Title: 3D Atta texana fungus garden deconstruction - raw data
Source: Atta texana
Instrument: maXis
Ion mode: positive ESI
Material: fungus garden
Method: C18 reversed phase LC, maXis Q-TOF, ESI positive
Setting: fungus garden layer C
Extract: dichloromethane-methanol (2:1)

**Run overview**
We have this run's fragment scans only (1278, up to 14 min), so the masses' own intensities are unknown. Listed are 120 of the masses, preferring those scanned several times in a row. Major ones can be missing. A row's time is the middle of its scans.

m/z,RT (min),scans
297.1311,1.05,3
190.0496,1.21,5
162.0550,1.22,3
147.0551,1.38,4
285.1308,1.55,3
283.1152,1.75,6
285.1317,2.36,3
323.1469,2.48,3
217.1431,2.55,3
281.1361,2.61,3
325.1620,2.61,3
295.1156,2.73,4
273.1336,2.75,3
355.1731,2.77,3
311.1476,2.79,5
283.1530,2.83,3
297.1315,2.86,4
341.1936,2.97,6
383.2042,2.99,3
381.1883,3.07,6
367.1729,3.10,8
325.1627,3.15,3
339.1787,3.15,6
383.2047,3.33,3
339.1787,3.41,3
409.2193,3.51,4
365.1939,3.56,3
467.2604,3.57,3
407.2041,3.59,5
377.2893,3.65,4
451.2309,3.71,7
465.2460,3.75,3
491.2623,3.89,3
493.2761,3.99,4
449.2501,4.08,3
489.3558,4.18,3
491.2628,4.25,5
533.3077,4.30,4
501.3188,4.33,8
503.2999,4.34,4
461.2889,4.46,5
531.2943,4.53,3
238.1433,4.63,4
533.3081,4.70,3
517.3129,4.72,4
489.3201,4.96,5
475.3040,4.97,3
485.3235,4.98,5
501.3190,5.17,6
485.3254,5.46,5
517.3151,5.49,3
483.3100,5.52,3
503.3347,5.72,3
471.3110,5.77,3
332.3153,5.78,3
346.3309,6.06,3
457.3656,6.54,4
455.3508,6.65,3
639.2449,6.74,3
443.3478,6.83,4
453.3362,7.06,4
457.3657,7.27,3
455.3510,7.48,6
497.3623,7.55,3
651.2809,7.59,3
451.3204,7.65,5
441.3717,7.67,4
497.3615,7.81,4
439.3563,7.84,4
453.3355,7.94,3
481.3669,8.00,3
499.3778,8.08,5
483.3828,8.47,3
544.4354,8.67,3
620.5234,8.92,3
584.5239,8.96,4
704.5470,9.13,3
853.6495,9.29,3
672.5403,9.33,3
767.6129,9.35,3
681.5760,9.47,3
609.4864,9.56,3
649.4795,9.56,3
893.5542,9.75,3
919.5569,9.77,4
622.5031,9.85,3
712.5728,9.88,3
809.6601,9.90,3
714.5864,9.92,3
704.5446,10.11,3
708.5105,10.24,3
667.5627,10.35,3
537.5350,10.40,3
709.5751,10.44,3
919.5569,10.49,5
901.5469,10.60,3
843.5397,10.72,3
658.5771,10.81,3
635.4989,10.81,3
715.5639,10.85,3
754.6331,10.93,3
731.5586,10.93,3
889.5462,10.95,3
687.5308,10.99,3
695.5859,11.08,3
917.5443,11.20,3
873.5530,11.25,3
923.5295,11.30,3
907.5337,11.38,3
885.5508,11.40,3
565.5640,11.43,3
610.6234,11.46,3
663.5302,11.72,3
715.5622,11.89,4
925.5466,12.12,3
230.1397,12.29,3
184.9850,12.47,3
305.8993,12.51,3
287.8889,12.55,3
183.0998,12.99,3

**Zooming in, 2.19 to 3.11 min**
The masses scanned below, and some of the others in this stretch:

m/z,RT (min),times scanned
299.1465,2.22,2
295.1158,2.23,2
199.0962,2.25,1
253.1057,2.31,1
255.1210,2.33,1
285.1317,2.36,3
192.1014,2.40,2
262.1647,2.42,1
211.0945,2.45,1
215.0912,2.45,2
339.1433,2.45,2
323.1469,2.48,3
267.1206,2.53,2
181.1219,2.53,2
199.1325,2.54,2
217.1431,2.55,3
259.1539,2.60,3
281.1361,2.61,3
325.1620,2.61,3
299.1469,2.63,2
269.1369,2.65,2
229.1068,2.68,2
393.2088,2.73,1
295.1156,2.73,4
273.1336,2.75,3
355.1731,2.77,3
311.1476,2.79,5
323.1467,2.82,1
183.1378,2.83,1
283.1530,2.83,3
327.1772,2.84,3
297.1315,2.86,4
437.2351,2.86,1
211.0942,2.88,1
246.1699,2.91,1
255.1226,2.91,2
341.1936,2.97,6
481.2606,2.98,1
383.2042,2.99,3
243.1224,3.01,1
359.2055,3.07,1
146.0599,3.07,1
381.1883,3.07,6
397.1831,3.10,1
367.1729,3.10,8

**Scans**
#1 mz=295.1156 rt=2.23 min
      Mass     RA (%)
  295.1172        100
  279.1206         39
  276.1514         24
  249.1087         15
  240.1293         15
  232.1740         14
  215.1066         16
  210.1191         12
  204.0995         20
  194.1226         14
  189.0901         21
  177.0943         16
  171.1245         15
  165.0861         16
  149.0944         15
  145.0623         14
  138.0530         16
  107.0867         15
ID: No confident match or formula.

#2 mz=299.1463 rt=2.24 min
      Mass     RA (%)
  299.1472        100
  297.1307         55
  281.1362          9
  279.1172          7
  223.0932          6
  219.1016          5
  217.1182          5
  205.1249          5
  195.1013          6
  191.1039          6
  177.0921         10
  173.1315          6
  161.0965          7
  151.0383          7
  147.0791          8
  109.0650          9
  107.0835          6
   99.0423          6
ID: Ion formula probably C13H24NaO6+. This scan alone may not settle the call.

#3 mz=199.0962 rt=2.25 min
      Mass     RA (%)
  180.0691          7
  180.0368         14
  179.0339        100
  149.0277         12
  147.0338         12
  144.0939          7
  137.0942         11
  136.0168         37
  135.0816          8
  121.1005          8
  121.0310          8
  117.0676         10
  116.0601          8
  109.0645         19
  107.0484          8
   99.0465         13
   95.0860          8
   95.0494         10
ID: Ion formula C10H15O4+; adduct and structure open. Some main peaks are unassigned, so the spectrum may be mixed.

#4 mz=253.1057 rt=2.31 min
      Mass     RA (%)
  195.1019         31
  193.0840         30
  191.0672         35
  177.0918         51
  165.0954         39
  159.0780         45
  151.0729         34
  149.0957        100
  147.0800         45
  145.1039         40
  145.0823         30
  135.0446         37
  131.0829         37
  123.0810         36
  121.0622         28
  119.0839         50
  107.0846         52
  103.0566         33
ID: Mass differences fit C2H4O2 to 193.0840. Small ions: 123.0810 C8H11O+.

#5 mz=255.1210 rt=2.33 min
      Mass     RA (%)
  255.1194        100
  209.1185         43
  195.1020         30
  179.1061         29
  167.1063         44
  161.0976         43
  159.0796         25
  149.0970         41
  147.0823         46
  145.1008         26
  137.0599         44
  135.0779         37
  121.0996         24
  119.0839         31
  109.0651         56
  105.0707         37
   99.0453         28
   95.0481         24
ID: Unknown.

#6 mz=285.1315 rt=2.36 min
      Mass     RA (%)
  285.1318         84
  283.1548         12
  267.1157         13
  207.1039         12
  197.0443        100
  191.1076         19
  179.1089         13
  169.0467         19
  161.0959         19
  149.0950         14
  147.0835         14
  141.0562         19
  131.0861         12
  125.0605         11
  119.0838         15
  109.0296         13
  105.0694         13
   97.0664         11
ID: Ion formula probably C14H21O6+. This scan alone may not settle the call.
Assigned peaks:
- 105.0694 C8H9+
- 125.0605 C7H9O2+
- 131.0861 C10H11+
- 149.0950 C10H13O+
- 161.0959 C11H13O+
- 197.0443 C9H9O5+ loss of C5H12O
- 285.1318 precursor

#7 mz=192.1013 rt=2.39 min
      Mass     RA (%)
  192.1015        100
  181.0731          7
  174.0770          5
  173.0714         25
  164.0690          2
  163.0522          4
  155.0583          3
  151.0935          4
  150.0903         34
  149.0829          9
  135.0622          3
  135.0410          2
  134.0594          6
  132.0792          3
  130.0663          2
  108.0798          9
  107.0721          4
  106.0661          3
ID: Ion formula probably C11H14NO2+. This scan alone may not settle the call.
Assigned peaks:
- 107.0721 C7H9N+•
- 108.0798 C7H10N+ loss of C4H4O2
- 134.0594 C8H8NO+ loss of C3H6O
- 149.0829 C9H11NO+•
- 150.0903 C9H12NO+ loss of C2H2O
- 192.1015 precursor

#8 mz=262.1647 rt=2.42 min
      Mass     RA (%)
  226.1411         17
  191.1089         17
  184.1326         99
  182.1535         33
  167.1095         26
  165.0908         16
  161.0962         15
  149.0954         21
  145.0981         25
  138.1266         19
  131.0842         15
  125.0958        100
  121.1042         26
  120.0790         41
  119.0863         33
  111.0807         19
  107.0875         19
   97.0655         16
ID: Ion formula probably C12H24NO5+.
Assigned peaks:
- 97.0655 C6H9O+
- 111.0807 C7H11O+
- 119.0863 C9H11+
- 125.0958 C8H13O+
- 149.0954 C10H13O+
- 161.0962 C11H13O+
- 165.0908 C10H13O2+
- 182.1535 C11H20NO+ loss of CH4O4
- 184.1326 C10H18NO2+ loss of C2H6O3

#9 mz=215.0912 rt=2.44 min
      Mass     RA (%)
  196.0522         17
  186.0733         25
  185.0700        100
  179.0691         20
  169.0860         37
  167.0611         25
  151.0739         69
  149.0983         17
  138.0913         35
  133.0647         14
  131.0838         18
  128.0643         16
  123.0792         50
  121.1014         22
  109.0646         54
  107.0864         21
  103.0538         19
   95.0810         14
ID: Ion formula probably C10H15O5+. This scan alone may not settle the call.

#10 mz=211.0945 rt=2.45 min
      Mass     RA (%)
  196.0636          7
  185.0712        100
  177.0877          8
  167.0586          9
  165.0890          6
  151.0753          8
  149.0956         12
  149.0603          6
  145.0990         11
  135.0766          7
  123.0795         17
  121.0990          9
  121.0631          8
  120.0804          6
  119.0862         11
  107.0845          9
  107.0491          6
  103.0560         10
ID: Small ions: 120.0804 C8H10N+.

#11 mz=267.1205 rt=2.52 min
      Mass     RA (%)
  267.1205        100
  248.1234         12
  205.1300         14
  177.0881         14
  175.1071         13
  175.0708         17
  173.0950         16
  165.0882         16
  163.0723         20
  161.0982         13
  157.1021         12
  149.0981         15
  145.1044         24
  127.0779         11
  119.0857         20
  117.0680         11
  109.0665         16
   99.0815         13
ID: Ion formula probably C12H20NaO5+. Another ion of the same compound would help confirm this.

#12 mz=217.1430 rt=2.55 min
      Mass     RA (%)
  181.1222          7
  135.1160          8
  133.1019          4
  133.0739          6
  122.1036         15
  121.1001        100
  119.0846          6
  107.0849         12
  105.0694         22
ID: Ion formula C11H21O4+; adduct and structure open. Another ion of the same compound would help confirm this.
Assigned peaks:
- 105.0694 C8H9+
- 107.0849 C8H11+
- 119.0846 C9H11+
- 181.1222 C11H17O2+ loss of 2 H2O

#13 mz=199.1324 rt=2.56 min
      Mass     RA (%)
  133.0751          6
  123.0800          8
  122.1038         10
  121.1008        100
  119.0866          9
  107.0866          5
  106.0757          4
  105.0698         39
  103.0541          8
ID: Ion C11H19O3+, likely [M+H]+ of C11H18O3; structure open.
Assigned peaks:
- 103.0541 C8H7+
- 105.0698 C8H9+
- 123.0800 C8H11O+ loss of C3H8O2
Structure candidates for C11H18O3 [M+H]+, most likely first:
- CC1(C)CC(O)CC2(C)OC(=O)CC12 23%
- not listed 77%

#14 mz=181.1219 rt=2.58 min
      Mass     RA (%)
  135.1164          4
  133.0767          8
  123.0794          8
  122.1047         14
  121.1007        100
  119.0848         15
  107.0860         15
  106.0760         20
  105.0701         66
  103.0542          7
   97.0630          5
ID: Elutes with scan 13, and together they fit one molecule, C11H18O3, as [M+H]+ there and [M+H-H2O]+ here. The ion is then C11H17O2+.
Assigned peaks:
- 103.0542 C8H7+
- 105.0701 C8H9+ loss of C3H8O2
- 107.0860 C8H11+ loss of C3H6O2
- 119.0848 C9H11+ loss of C2H6O2
- 123.0794 C8H11O+ loss of C3H6O

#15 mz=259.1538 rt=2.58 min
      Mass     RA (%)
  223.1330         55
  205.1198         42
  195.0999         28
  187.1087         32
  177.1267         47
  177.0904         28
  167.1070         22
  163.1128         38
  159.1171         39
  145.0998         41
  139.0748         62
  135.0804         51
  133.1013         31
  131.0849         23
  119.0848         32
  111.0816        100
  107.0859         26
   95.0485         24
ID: Ion C13H23O5+, likely [M+H]+ of C13H22O5; structure open.
Assigned peaks:
- 95.0485 C6H7O+
- 107.0859 C8H11+
- 119.0848 C9H11+
- 131.0849 C10H11+
- 135.0804 C9H11O+
- 139.0748 C8H11O2+
- 159.1171 C12H15+
- 167.1070 C10H15O2+ loss of C3H8O3
- 177.0904 C11H13O2+
- 177.1267 C12H17O+
- 223.1330 C13H19O3+ loss of 2 H2O

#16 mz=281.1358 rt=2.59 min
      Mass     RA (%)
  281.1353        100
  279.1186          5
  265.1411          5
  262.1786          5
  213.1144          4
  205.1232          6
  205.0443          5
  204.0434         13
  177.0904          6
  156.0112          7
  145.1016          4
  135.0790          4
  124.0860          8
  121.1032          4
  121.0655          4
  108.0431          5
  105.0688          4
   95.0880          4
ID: Appears at about the same time as scan 15, and the two masses fit one molecule, C13H22O5, as [M+H]+ there and [M+Na]+ here. The ion is then C13H22NaO5+.

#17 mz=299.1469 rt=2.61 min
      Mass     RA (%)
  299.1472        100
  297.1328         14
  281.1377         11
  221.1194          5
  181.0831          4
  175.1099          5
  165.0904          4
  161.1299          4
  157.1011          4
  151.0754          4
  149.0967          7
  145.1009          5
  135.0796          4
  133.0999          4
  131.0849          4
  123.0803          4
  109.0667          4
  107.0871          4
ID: Ion formula probably C15H23O6+. Another ion of the same compound would help confirm this.

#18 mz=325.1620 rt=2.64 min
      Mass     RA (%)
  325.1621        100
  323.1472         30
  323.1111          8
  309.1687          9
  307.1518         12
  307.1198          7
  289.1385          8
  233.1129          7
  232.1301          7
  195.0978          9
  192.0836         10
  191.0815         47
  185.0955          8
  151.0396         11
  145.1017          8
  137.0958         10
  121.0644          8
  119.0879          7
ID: Ion formula probably C15H26NaO6+. This scan alone may not settle the call.

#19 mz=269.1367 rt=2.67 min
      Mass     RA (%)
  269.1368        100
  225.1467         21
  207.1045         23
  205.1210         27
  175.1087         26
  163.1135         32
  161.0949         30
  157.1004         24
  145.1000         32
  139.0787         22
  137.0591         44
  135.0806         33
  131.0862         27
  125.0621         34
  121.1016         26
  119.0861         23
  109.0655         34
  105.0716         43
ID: Ion formula probably C14H21O5+. This spectrum alone may not be enough to confirm it.

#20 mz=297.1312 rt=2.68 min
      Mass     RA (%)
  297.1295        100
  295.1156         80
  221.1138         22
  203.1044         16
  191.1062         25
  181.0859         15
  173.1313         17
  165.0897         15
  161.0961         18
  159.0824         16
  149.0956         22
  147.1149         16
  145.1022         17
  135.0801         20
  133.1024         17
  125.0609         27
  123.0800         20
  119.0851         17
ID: Mass differences fit C5H8O4 to 165.0897. Small ions: 119.0851 C9H11+.

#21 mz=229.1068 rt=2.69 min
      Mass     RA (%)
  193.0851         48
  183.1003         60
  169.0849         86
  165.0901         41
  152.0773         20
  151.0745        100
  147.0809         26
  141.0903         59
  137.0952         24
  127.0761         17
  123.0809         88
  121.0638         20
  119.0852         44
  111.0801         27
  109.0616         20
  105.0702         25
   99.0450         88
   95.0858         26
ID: Ion C11H17O5+, likely [M+H]+ of C11H16O5; structure open.
Assigned peaks:
- 95.0858 C7H11+
- 105.0702 C8H9+
- 111.0801 C7H11O+
- 119.0852 C9H11+
- 121.0638 C8H9O+
- 123.0809 C8H11O+
- 127.0761 C7H11O2+
- 137.0952 C9H13O+ loss of C2H4O4
- 141.0903 C8H13O2+ loss of C3H4O3
- 147.0809 C10H11O+
- 151.0745 C9H11O2+ loss of C2H6O3
- 165.0901 C10H13O2+ loss of CH2O2 + H2O
- 169.0849 C9H13O3+ loss of C2H4O2
- 193.0851 C11H13O3+ loss of 2 H2O

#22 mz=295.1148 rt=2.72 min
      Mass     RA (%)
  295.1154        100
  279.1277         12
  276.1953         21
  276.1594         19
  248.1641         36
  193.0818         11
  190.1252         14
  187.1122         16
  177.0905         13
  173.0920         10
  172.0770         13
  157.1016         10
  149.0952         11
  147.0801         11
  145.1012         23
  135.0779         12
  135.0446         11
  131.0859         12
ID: Ion formula probably C13H20NaO6+.

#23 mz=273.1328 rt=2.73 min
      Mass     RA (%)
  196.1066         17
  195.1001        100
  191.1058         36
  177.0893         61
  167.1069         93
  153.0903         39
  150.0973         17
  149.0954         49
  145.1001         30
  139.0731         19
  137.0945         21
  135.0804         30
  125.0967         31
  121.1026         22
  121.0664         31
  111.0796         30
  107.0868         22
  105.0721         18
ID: Ion C13H21O6+, likely [M+H]+ of C13H20O6; structure open.

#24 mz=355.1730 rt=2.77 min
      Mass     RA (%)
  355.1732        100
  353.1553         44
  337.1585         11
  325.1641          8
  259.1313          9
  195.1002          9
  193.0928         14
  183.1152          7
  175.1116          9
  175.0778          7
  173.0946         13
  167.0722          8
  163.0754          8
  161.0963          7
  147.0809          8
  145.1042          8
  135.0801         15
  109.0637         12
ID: Ion formula probably C16H28NaO7+. This scan alone may not settle the call.

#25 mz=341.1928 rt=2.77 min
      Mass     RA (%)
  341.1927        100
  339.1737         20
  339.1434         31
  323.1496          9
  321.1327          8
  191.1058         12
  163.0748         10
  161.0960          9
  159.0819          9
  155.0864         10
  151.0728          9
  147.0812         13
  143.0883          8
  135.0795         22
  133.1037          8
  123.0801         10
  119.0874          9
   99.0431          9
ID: Not annotated.

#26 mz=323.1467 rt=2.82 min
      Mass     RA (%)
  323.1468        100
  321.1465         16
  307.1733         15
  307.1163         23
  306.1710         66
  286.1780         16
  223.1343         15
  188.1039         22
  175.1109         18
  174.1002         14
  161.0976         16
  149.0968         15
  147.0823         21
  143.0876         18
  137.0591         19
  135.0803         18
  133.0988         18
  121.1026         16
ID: Ion formula probably C15H24NaO6+. This scan alone may not settle the call.

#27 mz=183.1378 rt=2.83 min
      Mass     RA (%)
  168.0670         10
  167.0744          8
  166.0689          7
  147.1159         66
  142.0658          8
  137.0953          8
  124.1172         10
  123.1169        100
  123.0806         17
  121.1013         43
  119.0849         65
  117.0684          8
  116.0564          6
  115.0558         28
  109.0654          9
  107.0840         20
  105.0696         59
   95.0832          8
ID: Ion C11H19O2+, likely [M+H]+ of C11H18O2; structure open.
Assigned peaks:
- 105.0696 C8H9+
- 109.0654 C7H9O+ loss of C4H10O
- 119.0849 C9H11+
- 123.0806 C8H11O+ loss of C3H8O
- 123.1169 C9H15+ loss of C2H4O2
- 137.0953 C9H13O+ loss of C2H6O

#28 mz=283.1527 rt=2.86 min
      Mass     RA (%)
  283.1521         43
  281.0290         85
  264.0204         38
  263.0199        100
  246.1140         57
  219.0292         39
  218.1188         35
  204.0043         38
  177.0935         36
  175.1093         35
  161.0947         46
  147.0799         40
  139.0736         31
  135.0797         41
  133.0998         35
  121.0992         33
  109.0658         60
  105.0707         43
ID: Ion formula probably C15H23O5+.

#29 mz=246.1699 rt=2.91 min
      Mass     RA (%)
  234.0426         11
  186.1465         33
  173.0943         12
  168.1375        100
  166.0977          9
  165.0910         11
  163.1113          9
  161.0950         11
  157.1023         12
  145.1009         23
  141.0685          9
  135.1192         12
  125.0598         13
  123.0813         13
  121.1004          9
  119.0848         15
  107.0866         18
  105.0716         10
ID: Ion formula C12H24NO4+; adduct and structure open.
Assigned peaks:
- 119.0848 C9H11+
- 125.0598 C7H9O2+
- 161.0950 C11H13O+
- 163.1113 C11H15O+
- 165.0910 C10H13O2+
- 168.1375 C10H18NO+ loss of C2H6O3

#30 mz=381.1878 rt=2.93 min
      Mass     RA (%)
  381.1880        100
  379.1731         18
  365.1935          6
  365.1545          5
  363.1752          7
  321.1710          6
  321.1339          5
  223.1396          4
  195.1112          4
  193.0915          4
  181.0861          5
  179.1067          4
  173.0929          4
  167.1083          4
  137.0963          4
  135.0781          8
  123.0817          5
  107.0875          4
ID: Ion formula probably C18H30NaO7+.

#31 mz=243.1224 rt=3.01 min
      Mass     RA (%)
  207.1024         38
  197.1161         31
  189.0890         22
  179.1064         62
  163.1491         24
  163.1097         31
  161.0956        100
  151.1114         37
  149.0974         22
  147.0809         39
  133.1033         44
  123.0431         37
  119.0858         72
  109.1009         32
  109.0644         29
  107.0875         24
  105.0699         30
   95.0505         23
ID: Ion formula C12H19O5+; adduct and structure open.
Assigned peaks:
- 105.0699 C8H9+
- 109.0644 C7H9O+
- 109.1009 C8H13+
- 119.0858 C9H11+
- 123.0431 C7H7O2+
- 147.0809 C10H11O+
- 151.1114 C10H15O+ loss of C2H4O4
- 161.0956 C11H13O+
- 179.1064 C11H15O2+ loss of CH2O2 + H2O
- 197.1161 C11H17O3+ loss of CH2O2
- 207.1024 C12H15O3+ loss of 2 H2O

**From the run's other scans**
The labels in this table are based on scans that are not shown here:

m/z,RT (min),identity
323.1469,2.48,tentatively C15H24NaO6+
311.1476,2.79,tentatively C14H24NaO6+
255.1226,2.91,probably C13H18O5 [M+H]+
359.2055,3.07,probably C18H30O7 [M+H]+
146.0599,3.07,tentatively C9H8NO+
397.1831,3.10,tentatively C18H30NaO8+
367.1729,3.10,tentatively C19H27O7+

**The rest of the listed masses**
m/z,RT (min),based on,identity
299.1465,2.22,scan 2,tentatively C13H24NaO6+
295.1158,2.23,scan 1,unknown
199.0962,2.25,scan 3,probably C10H15O4+ (the spectrum may be mixed)
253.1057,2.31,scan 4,unknown
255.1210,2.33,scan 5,unknown
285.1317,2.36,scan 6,tentatively C14H21O6+
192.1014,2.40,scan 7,tentatively C11H14NO2+
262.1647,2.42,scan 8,tentatively C12H24NO5+
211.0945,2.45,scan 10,unknown
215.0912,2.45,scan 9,tentatively C10H15O5+
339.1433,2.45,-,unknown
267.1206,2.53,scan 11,tentatively C12H20NaO5+
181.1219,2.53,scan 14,C11H17O2+
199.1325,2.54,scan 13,probably C11H18O3 [M+H]+
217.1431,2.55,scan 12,probably C11H21O4+
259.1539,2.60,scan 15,probably C13H22O5 [M+H]+
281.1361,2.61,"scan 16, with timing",probably [M+Na]+ of the molecule that gives 259.1539 (C13H22O5)
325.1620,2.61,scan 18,tentatively C15H26NaO6+
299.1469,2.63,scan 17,tentatively C15H23O6+
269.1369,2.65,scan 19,tentatively C14H21O5+
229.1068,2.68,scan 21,probably C11H16O5 [M+H]+
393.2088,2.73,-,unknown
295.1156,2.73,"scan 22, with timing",probably [M+Na]+ of the molecule that gives 273.1336 (C13H20O6)
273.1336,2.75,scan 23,probably C13H20O6 [M+H]+
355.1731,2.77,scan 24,tentatively C16H28NaO7+
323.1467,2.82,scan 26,tentatively C15H24NaO6+
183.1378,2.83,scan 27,probably C11H18O2 [M+H]+
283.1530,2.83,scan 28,tentatively C15H23O5+
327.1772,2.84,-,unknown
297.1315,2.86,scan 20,unknown
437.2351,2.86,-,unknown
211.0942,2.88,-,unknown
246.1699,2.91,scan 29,C12H24NO4+
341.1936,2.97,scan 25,unknown
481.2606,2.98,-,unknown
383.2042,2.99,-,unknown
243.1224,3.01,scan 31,C12H19O5+
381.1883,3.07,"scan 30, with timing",probably [M+Na]+ of the molecule that gives 359.2055 (C18H30O7)

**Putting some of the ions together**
- At 2.60 min, 2 masses probably come from one molecule, C13H22O5: 259.1539 [M+H]+ and 281.1361 [M+Na]+.
- At 2.75 min, 2 masses probably come from one molecule, C13H20O6: 273.1336 [M+H]+ and 295.1156 [M+Na]+.
- At 3.07 min, 2 masses probably come from one molecule, C18H30O7: 359.2055 [M+H]+ and 381.1883 [M+Na]+.